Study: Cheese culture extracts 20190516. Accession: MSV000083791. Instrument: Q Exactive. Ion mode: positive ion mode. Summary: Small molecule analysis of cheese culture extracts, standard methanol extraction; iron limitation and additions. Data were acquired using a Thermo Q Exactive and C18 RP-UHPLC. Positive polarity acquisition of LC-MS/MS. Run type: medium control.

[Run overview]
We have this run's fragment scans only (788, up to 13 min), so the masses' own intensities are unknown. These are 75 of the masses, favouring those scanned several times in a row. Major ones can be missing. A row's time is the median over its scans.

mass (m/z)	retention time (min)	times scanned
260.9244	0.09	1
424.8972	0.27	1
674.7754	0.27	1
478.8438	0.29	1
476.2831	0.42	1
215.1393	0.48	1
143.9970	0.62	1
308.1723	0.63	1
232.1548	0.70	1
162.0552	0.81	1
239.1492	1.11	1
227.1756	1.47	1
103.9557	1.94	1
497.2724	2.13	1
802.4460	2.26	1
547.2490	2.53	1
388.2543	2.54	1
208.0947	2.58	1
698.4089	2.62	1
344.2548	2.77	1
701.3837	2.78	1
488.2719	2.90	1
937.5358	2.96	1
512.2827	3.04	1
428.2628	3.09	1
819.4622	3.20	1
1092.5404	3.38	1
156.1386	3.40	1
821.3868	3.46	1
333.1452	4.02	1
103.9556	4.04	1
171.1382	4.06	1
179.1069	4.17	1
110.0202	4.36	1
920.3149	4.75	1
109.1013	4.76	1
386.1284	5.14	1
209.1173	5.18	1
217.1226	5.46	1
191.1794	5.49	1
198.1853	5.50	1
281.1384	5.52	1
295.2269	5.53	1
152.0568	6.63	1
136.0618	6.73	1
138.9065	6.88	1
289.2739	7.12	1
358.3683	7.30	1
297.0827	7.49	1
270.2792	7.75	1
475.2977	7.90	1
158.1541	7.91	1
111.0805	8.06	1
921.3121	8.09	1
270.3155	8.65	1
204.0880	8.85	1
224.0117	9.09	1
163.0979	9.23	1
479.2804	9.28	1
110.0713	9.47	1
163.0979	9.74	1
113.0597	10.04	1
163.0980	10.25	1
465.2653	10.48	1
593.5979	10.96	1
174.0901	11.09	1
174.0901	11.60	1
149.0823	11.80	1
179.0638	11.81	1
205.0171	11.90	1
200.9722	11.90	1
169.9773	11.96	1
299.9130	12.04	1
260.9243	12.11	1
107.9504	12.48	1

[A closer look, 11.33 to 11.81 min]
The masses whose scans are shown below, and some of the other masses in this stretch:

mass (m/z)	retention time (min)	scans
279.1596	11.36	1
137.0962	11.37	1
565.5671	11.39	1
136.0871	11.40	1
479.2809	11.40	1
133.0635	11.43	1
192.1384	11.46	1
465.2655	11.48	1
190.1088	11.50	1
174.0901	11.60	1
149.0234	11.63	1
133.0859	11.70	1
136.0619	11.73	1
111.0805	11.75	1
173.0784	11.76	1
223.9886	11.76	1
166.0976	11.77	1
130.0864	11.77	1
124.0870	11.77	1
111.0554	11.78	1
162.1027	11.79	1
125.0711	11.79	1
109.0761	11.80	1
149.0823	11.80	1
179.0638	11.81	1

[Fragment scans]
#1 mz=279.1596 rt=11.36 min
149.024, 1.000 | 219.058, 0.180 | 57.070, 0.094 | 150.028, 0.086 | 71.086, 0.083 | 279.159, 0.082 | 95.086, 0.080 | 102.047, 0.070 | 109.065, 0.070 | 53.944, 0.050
Ion C16H23O4+, likely [M+H]+ of C16H22O4; structure open. Class: Benzene and substituted derivatives.
Peak formulas, by exact mass: 57.070 C4H9+; 71.086 C5H11+; 95.086 C7H11+; 109.065 C7H9O+; 149.024 C8H5O3+; 279.159 C16H23O4+ (precursor)

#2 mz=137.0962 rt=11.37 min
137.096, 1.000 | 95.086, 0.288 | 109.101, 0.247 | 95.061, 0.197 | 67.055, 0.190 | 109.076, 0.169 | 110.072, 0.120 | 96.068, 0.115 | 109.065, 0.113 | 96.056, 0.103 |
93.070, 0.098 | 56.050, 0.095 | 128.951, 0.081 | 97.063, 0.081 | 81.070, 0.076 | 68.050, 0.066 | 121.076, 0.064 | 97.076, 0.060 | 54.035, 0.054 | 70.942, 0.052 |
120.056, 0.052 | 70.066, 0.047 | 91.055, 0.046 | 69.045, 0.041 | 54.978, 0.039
Losses from the precursor: CO to 109.101, C2H4 to 109.065, C2H2O to 95.086, C2H6O to 91.055. By mass alone: 121.076 C7H9N2+, 110.072 C5H8N3+, 109.101 C8H13+, 109.076 C6H9N2+, 109.065 C7H9O+, 97.076 C5H9N2+, 96.056 C4H6N3+, 95.086 C7H11+, 95.061 C5H7N2+, 93.070 C7H9+, 91.055 C7H7+, 81.070 C6H9+, 70.066 C4H8N+, 69.045 C3H5N2+, 68.050 C4H6N+, 67.055 C5H7+. Often a marker: 110.072 (histidine immonium), 91.055 (benzyl or tropylium), 70.066 (proline immonium); isomers are possible. Formula: undetermined. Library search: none.

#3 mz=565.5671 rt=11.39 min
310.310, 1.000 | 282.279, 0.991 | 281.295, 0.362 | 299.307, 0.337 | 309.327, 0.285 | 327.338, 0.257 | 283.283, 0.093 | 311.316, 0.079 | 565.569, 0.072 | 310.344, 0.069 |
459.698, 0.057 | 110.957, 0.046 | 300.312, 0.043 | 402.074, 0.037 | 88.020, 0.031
[M+H]+ of C36H72N2O2; probably N-[2-(hexadecanoylamino)ethyl]octadecanamide, CCCCCCCCCCCCCCCCCC(=O)NCCNC(=O)CCCCCCCCCCCCCCC or a near isomer. Class: Fatty Acyls.
Peak formulas, by exact mass: 281.295 C18H37N2+; 282.279 C18H36NO+; 299.307 C18H39N2O+; 309.327 C20H41N2+; 310.310 C20H40NO+; 327.338 C20H43N2O+; 565.569 C36H73N2O2+ (precursor)

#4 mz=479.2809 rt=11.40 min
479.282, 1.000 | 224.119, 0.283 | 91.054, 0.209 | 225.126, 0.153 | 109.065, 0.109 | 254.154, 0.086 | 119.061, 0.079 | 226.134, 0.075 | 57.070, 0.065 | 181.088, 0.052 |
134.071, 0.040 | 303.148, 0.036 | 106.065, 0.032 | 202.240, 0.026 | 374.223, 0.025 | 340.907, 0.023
Ion C31H35N4O+, likely [M+H]+ of C31H34N4O; structure open.
Peak formulas, by exact mass: 57.070 C4H9+; 91.054 C7H7+; 106.065 C7H8N+; 109.065 C7H9O+; 119.061 C7H7N2+; 134.071 C7H8N3+; 181.088 C13H11N+•; 224.119 C14H14N3+; 225.126 C14H15N3+•; 226.134 C14H16N3+; 254.154 C17H20NO+; 374.223 C24H28N3O+; 479.282 C31H35N4O+ (precursor)

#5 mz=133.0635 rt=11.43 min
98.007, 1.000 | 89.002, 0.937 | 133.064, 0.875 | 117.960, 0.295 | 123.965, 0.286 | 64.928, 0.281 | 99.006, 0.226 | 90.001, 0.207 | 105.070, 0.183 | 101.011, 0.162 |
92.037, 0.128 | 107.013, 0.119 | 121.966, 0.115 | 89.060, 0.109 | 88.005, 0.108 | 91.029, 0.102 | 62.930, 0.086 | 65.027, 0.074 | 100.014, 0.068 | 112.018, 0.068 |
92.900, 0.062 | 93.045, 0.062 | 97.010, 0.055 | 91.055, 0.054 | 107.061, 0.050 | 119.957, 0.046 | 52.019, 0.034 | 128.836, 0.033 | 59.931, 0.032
Losses from the precursor: C2H7N to 88.005. By mass alone: 105.070 C8H9+, 93.045 C5H5N2+, 91.055 C7H7+, 91.029 C5H3N2+. Formula: undetermined. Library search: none.

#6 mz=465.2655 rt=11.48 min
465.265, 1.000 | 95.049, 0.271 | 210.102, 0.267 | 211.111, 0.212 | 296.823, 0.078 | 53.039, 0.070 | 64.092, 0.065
Ion C30H33N4O+, likely [M+H]+ of C30H32N4O; structure open.
Peak formulas, by exact mass: 53.039 C4H5+; 95.049 C6H7O+; 210.102 C13H12N3+; 211.111 C13H13N3+•; 465.265 C30H33N4O+ (precursor)

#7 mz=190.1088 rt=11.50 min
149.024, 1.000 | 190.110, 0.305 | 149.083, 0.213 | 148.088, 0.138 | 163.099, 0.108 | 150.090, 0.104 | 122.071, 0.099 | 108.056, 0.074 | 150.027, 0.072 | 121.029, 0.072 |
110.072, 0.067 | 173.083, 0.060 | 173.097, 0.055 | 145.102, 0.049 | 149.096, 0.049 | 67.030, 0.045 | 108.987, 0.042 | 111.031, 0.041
Ion formula C9H12N5+; adduct and structure open. This ion alone may not settle the call. Some main peaks are unassigned, so the spectrum may be mixed.

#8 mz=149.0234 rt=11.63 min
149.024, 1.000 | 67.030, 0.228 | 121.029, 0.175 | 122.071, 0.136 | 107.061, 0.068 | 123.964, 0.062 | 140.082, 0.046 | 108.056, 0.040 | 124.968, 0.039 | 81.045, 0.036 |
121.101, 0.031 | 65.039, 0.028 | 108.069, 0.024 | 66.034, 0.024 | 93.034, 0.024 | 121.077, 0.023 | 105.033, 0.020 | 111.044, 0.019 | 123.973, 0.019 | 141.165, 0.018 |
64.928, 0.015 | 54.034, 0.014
Ion formula probably C8H5O3+.

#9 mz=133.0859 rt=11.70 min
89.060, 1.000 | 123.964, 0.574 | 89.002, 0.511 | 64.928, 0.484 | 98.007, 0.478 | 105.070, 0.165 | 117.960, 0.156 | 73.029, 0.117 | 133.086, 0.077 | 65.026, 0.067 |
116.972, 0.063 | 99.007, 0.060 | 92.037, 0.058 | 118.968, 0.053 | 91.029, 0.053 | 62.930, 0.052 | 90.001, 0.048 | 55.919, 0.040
Ion C6H13O3+, likely [M+H]+ of C6H12O3; structure open. Some main peaks are unassigned, so the spectrum may be mixed.

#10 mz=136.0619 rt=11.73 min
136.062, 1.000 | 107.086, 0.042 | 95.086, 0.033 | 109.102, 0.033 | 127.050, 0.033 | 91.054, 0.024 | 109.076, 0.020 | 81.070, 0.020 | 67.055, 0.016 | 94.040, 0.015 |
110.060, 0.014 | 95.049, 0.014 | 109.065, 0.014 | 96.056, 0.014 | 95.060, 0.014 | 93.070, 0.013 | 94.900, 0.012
Ion formula probably C5H6N5+.

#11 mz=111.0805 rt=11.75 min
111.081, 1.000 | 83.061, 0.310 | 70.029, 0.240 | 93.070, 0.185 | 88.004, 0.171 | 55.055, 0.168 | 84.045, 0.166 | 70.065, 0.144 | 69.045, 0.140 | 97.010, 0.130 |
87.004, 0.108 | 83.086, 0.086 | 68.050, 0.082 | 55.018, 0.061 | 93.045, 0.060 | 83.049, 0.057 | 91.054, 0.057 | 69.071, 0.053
Losses from the precursor: H2O to 93.070, CO to 83.086, C2H4 to 83.049, C4H8 to 55.018. By mass alone: 93.070 C7H9+, 83.086 C6H11+, 83.061 C4H7N2+, 83.049 C5H7O+, 70.065 C4H8N+, 69.071 C5H9+, 69.045 C3H5N2+, 68.050 C4H6N+, 55.055 C4H7+, 55.018 C3H3O+. Often a marker: 70.065 (proline immonium); isomers are possible. Formula: undetermined. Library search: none.

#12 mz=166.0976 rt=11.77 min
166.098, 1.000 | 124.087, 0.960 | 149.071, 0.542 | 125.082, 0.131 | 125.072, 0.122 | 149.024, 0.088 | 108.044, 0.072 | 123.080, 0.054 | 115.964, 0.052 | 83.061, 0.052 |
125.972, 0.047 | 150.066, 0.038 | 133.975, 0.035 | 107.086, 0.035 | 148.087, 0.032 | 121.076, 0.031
Ion C8H12N3O+, likely [M+H]+ of C8H11N3O; structure open.
Peak formulas, by exact mass: 83.061 C4H7N2+ (C4H5NO lost); 108.044 C6H6NO+ (C2H6N2 lost); 124.087 C6H10N3+ (C2H2O lost); 149.071 C8H9N2O+ (NH3 lost); 166.098 C8H12N3O+ (precursor)

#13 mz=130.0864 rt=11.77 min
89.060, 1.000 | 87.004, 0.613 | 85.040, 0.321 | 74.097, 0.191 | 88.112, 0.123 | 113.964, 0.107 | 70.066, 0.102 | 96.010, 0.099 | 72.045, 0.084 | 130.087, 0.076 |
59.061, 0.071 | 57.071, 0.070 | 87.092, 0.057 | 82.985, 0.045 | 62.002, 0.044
Ion formula C6H12NO2+; adduct and structure open.
Peak formulas, by exact mass: 57.071 C4H9+ (C2H3NO2 lost); 70.066 C4H8N+ (C2H4O2 lost); 72.045 C3H6NO+ (C3H6O lost); 74.097 C4H12N+ (C2O2 lost); 89.060 C4H9O2+ (C2H3N lost); 130.087 C6H12NO2+ (precursor)

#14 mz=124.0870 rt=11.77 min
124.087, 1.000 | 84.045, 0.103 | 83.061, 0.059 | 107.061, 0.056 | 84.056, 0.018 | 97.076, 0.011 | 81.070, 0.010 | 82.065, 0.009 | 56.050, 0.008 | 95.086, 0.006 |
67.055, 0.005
Ion formula C6H10N3+; adduct and structure open. Class: Diazines.
Peak formulas, by exact mass: 56.050 C3H6N+ (C3H4N2 lost); 67.055 C5H7+ (CH3N3 lost); 82.065 C5H8N+ (CH2N2 lost); 83.061 C4H7N2+ (C2H3N lost); 84.056 C3H6N3+ (C3H4 lost); 97.076 C5H9N2+ (HCN lost); 107.061 C6H7N2+ (NH3 lost); 124.087 C6H10N3+ (precursor)

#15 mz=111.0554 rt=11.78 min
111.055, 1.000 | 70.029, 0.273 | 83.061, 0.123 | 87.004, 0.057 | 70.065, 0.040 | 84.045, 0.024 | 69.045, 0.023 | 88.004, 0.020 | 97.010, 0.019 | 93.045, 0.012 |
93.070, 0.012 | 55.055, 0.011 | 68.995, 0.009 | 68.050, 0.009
Ion formula C5H7N2O+; adduct and structure open.
Peak formulas, by exact mass: 55.055 C4H7+ (CN2O lost); 69.045 C3H5N2+ (C2H2O lost); 70.029 C3H4NO+ (C2H3N lost); 83.061 C4H7N2+ (CO lost); 84.045 C4H6NO+ (HCN lost); 93.045 C5H5N2+ (H2O lost); 111.055 C5H7N2O+ (precursor)

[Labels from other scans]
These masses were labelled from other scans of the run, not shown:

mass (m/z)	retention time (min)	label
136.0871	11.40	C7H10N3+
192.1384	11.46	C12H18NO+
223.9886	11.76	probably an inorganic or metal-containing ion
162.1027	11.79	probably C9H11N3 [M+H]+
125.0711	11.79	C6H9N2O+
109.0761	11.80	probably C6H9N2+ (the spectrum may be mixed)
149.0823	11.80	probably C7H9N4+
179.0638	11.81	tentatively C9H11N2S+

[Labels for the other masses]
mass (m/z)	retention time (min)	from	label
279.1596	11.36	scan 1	probably C16H22O4 [M+H]+
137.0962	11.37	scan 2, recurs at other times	not assigned (perhaps background, or a peak's tail)
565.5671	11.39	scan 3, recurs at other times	likely N-[2-(hexadecanoylamino)ethyl]octadecanamide or an isomer, C36H72N2O2 [M+H]+, usually a lab contaminant (perhaps background, or a peak's tail)
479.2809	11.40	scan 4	probably C31H34N4O [M+H]+
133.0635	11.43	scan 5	not assigned
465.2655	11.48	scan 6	probably C30H32N4O [M+H]+
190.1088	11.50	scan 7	probably C9H12N5+ (the spectrum may be mixed)
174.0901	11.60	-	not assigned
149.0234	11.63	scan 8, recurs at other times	tentatively C8H5O3+ (perhaps background, or a peak's tail)
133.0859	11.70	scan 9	probably C6H12O3 [M+H]+ (the spectrum may be mixed)
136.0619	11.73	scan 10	tentatively C5H6N5+
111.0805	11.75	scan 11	not assigned
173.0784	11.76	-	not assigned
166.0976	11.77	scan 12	probably C8H11N3O [M+H]+
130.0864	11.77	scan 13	C6H12NO2+
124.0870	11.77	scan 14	C6H10N3+
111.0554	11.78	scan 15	C5H7N2O+